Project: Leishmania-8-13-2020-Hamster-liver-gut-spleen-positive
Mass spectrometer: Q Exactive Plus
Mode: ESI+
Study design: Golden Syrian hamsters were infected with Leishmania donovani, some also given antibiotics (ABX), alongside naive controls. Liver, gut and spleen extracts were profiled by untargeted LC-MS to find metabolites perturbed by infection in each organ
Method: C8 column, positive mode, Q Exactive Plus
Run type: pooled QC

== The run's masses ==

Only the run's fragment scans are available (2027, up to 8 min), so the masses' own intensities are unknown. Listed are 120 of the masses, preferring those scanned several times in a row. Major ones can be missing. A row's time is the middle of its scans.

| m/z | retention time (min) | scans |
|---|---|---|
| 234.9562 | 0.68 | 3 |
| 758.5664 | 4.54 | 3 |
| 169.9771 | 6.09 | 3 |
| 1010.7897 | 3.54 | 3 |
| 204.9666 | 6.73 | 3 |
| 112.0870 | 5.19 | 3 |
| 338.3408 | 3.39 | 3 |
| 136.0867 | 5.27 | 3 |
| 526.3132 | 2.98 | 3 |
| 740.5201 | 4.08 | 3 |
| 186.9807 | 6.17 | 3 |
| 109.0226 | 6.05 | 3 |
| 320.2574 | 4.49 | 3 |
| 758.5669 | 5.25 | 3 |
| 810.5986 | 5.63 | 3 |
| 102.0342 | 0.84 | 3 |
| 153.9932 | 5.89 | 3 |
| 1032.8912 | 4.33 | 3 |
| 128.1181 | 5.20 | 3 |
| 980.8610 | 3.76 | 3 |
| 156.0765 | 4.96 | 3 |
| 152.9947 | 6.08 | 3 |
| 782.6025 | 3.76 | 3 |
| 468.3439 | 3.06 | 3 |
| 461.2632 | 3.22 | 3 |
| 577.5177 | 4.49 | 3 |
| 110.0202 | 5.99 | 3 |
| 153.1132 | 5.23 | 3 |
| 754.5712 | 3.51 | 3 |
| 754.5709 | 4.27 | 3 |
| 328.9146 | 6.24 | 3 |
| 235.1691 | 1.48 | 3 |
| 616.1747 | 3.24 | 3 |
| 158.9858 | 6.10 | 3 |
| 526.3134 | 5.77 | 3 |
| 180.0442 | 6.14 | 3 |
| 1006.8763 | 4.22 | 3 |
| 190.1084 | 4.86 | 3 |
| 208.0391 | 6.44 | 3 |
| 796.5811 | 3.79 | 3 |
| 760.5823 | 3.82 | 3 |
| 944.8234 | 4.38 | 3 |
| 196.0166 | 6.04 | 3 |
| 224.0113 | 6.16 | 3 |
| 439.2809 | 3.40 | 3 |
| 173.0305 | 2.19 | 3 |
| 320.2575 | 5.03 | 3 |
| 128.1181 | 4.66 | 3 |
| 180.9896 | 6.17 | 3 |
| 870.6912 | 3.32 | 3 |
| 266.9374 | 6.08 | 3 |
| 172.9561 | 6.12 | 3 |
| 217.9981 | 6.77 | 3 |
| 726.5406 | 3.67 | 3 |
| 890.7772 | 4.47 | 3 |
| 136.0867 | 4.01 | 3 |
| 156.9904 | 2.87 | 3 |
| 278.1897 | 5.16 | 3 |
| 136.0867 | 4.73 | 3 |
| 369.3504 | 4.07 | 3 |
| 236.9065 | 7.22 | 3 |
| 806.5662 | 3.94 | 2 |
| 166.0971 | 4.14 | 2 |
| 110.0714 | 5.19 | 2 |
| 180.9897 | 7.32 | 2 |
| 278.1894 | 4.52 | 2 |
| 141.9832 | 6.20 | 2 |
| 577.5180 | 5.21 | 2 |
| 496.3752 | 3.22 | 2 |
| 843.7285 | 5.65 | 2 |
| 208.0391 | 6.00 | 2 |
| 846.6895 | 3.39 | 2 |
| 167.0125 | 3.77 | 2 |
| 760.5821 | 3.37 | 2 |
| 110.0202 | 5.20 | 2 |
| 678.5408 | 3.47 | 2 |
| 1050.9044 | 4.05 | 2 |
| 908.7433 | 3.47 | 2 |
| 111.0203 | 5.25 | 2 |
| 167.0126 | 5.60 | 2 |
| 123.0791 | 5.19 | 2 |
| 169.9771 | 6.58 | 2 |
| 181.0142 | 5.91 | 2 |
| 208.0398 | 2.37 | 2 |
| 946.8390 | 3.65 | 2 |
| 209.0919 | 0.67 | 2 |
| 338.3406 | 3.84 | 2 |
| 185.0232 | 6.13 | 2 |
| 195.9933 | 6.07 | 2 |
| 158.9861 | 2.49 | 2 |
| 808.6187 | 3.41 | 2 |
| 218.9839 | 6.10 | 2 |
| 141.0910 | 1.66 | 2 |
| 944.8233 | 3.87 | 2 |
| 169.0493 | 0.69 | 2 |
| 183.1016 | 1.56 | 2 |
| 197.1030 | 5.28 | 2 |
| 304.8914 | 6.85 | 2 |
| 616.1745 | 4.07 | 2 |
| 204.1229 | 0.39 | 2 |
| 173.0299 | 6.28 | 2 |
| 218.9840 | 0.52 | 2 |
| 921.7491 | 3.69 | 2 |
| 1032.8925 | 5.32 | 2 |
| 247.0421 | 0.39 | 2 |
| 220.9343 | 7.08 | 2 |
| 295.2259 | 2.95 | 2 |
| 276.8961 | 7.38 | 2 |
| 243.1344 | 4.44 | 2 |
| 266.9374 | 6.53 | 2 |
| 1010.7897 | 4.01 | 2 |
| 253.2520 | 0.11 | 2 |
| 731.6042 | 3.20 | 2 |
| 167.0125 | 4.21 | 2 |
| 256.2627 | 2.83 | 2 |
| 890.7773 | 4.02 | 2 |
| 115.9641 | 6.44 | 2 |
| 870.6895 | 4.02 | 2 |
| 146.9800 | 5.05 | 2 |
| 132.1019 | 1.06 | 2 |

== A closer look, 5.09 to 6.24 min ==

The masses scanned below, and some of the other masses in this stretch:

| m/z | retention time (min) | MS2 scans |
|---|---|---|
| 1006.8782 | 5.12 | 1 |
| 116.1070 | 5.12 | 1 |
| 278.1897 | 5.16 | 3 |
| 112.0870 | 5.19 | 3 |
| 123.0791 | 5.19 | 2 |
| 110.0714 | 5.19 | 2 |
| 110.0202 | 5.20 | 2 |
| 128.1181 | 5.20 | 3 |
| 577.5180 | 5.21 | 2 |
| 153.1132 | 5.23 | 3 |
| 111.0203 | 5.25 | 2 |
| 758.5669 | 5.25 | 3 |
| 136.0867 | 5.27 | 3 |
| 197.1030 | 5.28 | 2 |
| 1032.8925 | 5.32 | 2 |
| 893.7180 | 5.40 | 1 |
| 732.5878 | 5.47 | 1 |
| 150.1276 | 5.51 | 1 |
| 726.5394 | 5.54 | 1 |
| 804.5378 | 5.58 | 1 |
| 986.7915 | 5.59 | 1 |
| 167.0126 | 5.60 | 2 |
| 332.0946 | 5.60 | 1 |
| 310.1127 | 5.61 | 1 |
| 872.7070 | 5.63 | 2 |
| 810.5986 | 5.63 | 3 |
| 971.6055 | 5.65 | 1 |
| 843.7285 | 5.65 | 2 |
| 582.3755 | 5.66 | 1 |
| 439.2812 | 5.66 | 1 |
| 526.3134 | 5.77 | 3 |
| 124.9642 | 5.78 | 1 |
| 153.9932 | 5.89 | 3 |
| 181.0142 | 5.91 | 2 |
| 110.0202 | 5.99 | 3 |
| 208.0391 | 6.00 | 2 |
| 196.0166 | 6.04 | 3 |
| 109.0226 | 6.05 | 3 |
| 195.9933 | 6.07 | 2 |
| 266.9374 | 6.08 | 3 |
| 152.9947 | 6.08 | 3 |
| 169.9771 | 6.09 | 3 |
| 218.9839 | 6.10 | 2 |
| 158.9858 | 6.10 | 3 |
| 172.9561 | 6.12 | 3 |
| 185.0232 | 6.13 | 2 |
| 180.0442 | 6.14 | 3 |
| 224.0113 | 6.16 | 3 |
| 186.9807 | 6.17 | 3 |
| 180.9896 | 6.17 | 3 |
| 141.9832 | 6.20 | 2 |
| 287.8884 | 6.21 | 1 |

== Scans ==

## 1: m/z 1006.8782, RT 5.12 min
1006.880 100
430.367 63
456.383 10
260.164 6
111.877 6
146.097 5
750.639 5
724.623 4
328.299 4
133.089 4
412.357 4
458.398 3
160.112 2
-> Tentative composition C65H116NO6+.
Peak formulas, by exact mass: m/z 260.164 C16H22NO2+; m/z 412.357 C28H46NO+; m/z 430.367 C28H48NO2+; m/z 724.623 C47H82NO4+; m/z 750.639 C49H84NO4+; m/z 1006.880 C65H116NO6+ (precursor)

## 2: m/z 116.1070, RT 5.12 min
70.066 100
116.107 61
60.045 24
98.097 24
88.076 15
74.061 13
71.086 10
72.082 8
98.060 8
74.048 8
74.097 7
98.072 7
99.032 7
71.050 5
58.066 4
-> Ion formula C6H14NO+; adduct and structure open.
Peak formulas, by exact mass: m/z 58.066 C3H8N+; m/z 60.045 C2H6NO+; m/z 70.066 C4H8N+; m/z 71.050 C4H7O+; m/z 71.086 C5H11+; m/z 72.082 C4H10N+; m/z 74.061 C3H8NO+; m/z 74.097 C4H12N+; m/z 88.076 C4H10NO+; m/z 98.097 C6H12N+; m/z 116.107 C6H14NO+ (precursor)

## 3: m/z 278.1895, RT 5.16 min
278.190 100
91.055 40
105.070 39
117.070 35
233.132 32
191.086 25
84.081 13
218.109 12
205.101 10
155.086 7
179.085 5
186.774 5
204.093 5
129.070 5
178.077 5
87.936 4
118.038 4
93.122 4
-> Ion formula C20H24N+; adduct and structure open. Likely class: Dibenzocycloheptenes.
Peak formulas, by exact mass: m/z 84.081 C5H10N+; m/z 91.055 C7H7+; m/z 105.070 C8H9+; m/z 117.070 C9H9+; m/z 129.070 C10H9+; m/z 155.086 C12H11+; m/z 178.077 C14H10+•; m/z 191.086 C15H11+; m/z 204.093 C16H12+•; m/z 205.101 C16H13+; m/z 218.109 C17H14+•; m/z 278.190 C20H24N+ (precursor)

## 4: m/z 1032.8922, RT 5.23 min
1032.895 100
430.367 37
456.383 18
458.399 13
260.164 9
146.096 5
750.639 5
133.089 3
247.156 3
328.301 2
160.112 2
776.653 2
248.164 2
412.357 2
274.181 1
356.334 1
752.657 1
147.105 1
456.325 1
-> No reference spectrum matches. No formula scored well. Low-mass fragments fit 160.112 C11H14N+, 146.096 C10H12N+.

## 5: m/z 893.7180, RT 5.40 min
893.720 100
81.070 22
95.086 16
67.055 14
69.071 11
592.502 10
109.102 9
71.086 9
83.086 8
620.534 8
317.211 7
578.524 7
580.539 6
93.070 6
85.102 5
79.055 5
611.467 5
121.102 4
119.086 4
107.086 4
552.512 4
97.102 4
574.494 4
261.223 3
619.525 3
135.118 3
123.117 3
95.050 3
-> Ion C55H98NaO7+, likely [M+Na]+ of C55H98O7; structure open.
Peak formulas, by exact mass: m/z 67.055 C5H7+; m/z 69.071 C5H9+; m/z 71.086 C5H11+; m/z 79.055 C6H7+; m/z 81.070 C6H9+; m/z 83.086 C6H11+; m/z 85.102 C6H13+; m/z 93.070 C7H9+; m/z 95.050 C6H7O+; m/z 95.086 C7H11+; m/z 97.102 C7H13+; m/z 107.086 C8H11+; m/z 109.102 C8H13+; m/z 119.086 C9H11+; m/z 121.102 C9H13+; m/z 123.117 C9H15+; m/z 135.118 C10H15+; m/z 261.223 C18H29O+; m/z 893.720 C55H98NaO7+ (precursor)

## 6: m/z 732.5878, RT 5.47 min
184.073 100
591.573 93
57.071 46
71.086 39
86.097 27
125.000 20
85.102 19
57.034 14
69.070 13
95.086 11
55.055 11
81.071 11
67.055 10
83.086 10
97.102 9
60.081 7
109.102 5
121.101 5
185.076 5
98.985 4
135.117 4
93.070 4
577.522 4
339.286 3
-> Ion formula C41H83NO7P+; adduct and structure open. Likely class: Glycerophospholipids.
Peak formulas, by exact mass: m/z 55.055 C4H7+; m/z 57.034 C3H5O+; m/z 57.071 C4H9+; m/z 60.081 C3H10N+; m/z 67.055 C5H7+; m/z 69.070 C5H9+; m/z 71.086 C5H11+; m/z 81.071 C6H9+; m/z 83.086 C6H11+; m/z 85.102 C6H13+; m/z 86.097 C5H12N+; m/z 95.086 C7H11+; m/z 97.102 C7H13+; m/z 98.985 H4O4P+; m/z 109.102 C8H13+; m/z 121.101 C9H13+; m/z 125.000 C2H6O4P+; m/z 135.117 C10H15+; m/z 184.073 C5H15NO4P+; m/z 591.573 C39H75O3+

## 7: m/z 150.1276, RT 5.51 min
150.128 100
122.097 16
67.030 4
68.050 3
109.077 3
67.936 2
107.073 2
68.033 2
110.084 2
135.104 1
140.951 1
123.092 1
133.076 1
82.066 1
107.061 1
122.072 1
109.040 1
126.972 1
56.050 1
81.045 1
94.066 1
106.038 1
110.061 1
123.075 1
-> Ion formula C10H16N+; adduct and structure open.
Peak formulas, by exact mass: m/z 56.050 C3H6N+; m/z 68.050 C4H6N+; m/z 82.066 C5H8N+; m/z 107.073 C7H9N+•; m/z 122.097 C8H12N+; m/z 150.128 C10H16N+ (precursor)

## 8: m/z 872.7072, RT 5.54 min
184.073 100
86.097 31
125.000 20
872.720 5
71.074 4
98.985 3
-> PC 42:1, C50H98NO8P, [M+H]+; phosphatidylcholine by its class-specific fragments.
Peak formulas, by exact mass: m/z 86.097 C5H12N+; m/z 125.000 C2H6O4P+; m/z 184.073 C5H15NO4P+; m/z 872.720 C50H99NO8P+ (precursor)

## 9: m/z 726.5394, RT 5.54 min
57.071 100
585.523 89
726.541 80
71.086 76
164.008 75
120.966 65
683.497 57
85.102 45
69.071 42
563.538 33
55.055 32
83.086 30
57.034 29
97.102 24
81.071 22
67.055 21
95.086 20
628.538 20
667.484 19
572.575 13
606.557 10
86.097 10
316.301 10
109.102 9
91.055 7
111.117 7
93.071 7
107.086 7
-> Ion formula C39H78NNaO7P+; adduct and structure open. Likely class: Glycerophospholipids. Another ion of the same compound would help confirm this.
Peak formulas, by exact mass: m/z 55.055 C4H7+; m/z 57.034 C3H5O+; m/z 57.071 C4H9+; m/z 67.055 C5H7+; m/z 69.071 C5H9+; m/z 71.086 C5H11+; m/z 81.071 C6H9+; m/z 83.086 C6H11+; m/z 85.102 C6H13+; m/z 86.097 C5H12N+; m/z 91.055 C7H7+; m/z 93.071 C7H9+; m/z 95.086 C7H11+; m/z 97.102 C7H13+; m/z 107.086 C8H11+; m/z 109.102 C8H13+; m/z 111.117 C8H15+; m/z 164.008 C2H8NNaO4P+; m/z 316.301 C22H38N+; m/z 563.538 C35H72NaO3+; m/z 572.575 C37H75NNaO+; m/z 585.523 C37H70NaO3+; m/z 683.497 C37H73NaO7P+; m/z 726.541 C39H78NNaO7P+ (precursor)

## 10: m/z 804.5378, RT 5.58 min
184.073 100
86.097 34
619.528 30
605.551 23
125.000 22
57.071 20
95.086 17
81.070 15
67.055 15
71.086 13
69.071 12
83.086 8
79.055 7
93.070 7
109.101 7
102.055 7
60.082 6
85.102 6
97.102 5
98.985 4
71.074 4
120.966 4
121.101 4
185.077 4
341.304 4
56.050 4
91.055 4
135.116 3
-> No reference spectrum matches. No formula scored well. Low-mass fragments fit 109.101 C8H13+, 102.055 C4H8NO2+, 97.102 C7H13+, 95.086 C7H11+, 93.070 C7H9+, 86.097 C5H12N+, 85.102 C6H13+, 83.086 C6H11+, 81.070 C6H9+, 79.055 C6H7+, 71.086 C5H11+, 69.071 C5H9+, 67.055 C5H7+, 60.082 C3H10N+, 57.071 C4H9+.

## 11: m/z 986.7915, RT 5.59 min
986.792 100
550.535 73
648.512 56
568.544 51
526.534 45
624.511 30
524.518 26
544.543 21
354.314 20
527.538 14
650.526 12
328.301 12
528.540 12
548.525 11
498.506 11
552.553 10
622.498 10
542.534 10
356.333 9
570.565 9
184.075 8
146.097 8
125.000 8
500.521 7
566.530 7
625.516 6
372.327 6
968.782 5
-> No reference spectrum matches. No formula scored well. Low-mass fragments fit 146.097 C10H12N+.

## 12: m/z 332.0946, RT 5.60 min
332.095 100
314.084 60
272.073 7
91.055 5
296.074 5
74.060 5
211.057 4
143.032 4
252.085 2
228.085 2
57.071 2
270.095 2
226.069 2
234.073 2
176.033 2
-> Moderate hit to N-acetylneuraminate, OC(C)=NC1C(O)CC(O)(C(=O)O)OC1C(O)C(O)CO; C11H19NO9 as [M+Na]+. The formula is firmer than the structure. Compound class: Organic oxygen compounds > Organooxygen compounds.
Peak formulas, by exact mass: m/z 143.032 C4H8NaO4+; m/z 226.069 C8H13NNaO5+; m/z 252.085 C10H15NNaO5+; m/z 270.095 C10H17NNaO6+; m/z 314.084 C11H17NNaO8+; m/z 332.095 C11H19NNaO9+ (precursor)

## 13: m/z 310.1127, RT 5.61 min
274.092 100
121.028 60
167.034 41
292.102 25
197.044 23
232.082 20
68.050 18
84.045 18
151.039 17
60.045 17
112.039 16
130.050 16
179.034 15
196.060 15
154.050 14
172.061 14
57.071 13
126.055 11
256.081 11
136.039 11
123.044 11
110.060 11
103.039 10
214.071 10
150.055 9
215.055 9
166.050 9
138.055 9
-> Appears at about the same time as scan 12, and together they fit one molecule, C11H19NO9, as [M+Na]+ there and [M+H]+ here. Putatively N-acetylneuraminate (C11H19NO9, [M+H]+): N(=C(C)O)C1C(O)CC(O)(C(=O)O)OC1C(O)C(O)CO The isomer Aceneuramic acid (CC(=O)NC(C(O)CC(=O)C(=O)O)C(O)C(O)C(O)CO) fits about as well. Belongs to Organic oxygen compounds / Organooxygen compounds.
Peak formulas, by exact mass: m/z 60.045 C2H6NO+; m/z 68.050 C4H6N+; m/z 84.045 C4H6NO+; m/z 103.039 C4H7O3+; m/z 110.060 C6H8NO+; m/z 112.039 C5H6NO2+; m/z 121.028 C7H5O2+; m/z 123.044 C7H7O2+; m/z 126.055 C6H8NO2+; m/z 130.050 C5H8NO3+; m/z 136.039 C7H6NO2+; m/z 138.055 C7H8NO2+; m/z 150.055 C8H8NO2+; m/z 151.039 C8H7O3+; m/z 154.050 C7H8NO3+; m/z 166.050 C8H8NO3+; m/z 167.034 C8H7O4+; m/z 172.061 C7H10NO4+; m/z 179.034 C9H7O4+; m/z 196.060 C9H10NO4+; m/z 197.044 C9H9O5+; m/z 214.071 C9H12NO5+; m/z 215.055 C9H11O6+; m/z 232.082 C9H14NO6+; m/z 274.092 C11H16NO7+

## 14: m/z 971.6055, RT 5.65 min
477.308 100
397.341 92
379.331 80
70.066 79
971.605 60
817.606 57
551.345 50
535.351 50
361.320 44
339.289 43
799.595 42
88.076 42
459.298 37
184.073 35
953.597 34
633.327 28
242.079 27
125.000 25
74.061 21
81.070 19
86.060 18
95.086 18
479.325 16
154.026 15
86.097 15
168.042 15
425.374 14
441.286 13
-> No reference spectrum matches. No formula scored well. Mass differences fit H2O to 953.597. Low-mass fragments fit 95.086 C7H11+, 88.076 C4H10NO+, 86.097 C5H12N+, 86.060 C4H8NO+, 81.070 C6H9+, 74.061 C3H8NO+, 70.066 C4H8N+. Possible markers: 70.066 (proline immonium).

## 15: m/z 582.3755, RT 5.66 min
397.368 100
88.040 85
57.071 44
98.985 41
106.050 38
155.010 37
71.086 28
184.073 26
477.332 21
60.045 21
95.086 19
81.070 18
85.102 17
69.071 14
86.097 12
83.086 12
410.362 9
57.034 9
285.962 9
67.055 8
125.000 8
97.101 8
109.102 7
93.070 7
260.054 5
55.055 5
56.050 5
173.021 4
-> [M+H]+ of LPS 22:0, C28H56NO9P.
Peak formulas, by exact mass: m/z 55.055 C4H7+; m/z 56.050 C3H6N+; m/z 57.034 C3H5O+; m/z 57.071 C4H9+; m/z 60.045 C2H6NO+; m/z 67.055 C5H7+; m/z 69.071 C5H9+; m/z 71.086 C5H11+; m/z 81.070 C6H9+; m/z 83.086 C6H11+; m/z 85.102 C6H13+; m/z 86.097 C5H12N+; m/z 88.040 C3H6NO2+; m/z 93.070 C7H9+; m/z 95.086 C7H11+; m/z 97.101 C7H13+; m/z 98.985 H4O4P+; m/z 106.050 C3H8NO3+; m/z 109.102 C8H13+; m/z 125.000 C2H6O4P+; m/z 155.010 C3H8O5P+; m/z 173.021 C3H10O6P+; m/z 184.073 C5H15NO4P+; m/z 260.054 C6H15NO8P+; m/z 397.368 C25H49O3+

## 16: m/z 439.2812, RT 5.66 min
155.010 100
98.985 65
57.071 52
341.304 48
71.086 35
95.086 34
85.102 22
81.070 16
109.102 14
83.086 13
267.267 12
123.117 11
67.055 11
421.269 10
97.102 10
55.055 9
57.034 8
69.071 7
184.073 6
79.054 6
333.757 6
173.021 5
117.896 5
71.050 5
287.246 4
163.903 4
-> [M+H]+ of LPA 18:0, C21H43O7P.
Peak formulas, by exact mass: m/z 55.055 C4H7+; m/z 57.034 C3H5O+; m/z 57.071 C4H9+; m/z 67.055 C5H7+; m/z 69.071 C5H9+; m/z 71.050 C4H7O+; m/z 71.086 C5H11+; m/z 79.054 C6H7+; m/z 81.070 C6H9+; m/z 83.086 C6H11+; m/z 85.102 C6H13+; m/z 95.086 C7H11+; m/z 97.102 C7H13+; m/z 98.985 H4O4P+; m/z 109.102 C8H13+; m/z 123.117 C9H15+; m/z 155.010 C3H8O5P+; m/z 173.021 C3H10O6P+; m/z 341.304 C21H41O3+

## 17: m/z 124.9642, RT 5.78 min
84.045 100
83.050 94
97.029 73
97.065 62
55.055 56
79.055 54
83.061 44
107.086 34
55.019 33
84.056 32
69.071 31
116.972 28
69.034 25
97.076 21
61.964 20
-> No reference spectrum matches. No formula scored well.

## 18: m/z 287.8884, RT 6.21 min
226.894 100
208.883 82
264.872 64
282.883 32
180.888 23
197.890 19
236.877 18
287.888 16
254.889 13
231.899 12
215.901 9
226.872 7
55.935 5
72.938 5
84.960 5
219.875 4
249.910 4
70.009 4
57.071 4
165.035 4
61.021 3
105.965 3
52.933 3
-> Likely inorganic or metal-containing ion.

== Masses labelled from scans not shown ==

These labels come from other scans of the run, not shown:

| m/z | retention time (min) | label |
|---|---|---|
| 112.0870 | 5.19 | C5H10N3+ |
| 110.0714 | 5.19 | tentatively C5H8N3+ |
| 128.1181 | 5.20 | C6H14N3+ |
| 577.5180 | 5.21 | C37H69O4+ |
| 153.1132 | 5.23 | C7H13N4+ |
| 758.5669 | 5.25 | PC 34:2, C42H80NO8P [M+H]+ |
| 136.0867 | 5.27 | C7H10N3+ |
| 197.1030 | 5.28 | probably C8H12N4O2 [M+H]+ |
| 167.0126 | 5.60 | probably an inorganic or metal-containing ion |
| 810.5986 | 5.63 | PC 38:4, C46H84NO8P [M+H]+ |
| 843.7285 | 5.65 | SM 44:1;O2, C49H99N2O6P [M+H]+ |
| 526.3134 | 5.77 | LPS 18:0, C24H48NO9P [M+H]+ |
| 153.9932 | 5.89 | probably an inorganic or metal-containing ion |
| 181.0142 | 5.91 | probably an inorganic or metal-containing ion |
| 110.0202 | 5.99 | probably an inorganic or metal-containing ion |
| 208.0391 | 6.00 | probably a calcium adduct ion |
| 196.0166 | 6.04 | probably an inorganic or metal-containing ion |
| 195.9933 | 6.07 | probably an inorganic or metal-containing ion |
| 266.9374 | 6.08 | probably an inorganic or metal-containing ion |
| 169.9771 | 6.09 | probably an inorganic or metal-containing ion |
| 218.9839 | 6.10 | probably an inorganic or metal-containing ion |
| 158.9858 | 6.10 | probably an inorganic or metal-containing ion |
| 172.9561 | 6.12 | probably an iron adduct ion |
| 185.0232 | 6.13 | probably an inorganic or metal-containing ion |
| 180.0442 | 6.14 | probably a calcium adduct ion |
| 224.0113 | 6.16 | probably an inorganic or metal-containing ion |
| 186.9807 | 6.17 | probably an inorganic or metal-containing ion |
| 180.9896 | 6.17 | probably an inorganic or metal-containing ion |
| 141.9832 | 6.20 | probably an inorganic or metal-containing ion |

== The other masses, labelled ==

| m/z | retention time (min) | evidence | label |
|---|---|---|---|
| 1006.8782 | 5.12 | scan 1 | tentatively C65H116NO6+ |
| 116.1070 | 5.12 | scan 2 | C6H14NO+ |
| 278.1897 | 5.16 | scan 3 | C20H24N+ |
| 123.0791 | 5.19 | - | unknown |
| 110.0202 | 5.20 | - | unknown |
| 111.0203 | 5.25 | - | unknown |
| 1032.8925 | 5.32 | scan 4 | unknown |
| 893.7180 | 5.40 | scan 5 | probably C55H98O7 [M+Na]+ |
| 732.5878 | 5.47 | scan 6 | C41H83NO7P+ |
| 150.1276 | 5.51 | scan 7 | C10H16N+ |
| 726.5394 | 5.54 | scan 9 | probably C39H78NNaO7P+ |
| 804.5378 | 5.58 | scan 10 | unknown |
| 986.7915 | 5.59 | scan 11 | unknown |
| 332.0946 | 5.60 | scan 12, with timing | probably [M+Na]+ of the molecule that gives 310.1127 (putatively N-acetylneuraminate or an isomer) |
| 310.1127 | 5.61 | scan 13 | putatively N-acetylneuraminate or an isomer, C11H19NO9 [M+H]+ |
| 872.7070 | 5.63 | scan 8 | PC 42:1, C50H98NO8P [M+H]+ |
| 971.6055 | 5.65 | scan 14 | unknown |
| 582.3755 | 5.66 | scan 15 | LPS 22:0, C28H56NO9P [M+H]+ |
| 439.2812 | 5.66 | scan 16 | LPA 18:0, C21H43O7P [M+H]+ |
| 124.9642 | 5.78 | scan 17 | unknown |
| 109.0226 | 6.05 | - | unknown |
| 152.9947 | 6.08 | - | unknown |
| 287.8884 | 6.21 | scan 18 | probably an inorganic or metal-containing ion |

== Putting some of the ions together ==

- At 5.61 min, 2 masses probably come from one molecule, putatively N-acetylneuraminate or an isomer (C11H19NO9): 310.1127 [M+H]+ and 332.0946 [M+Na]+.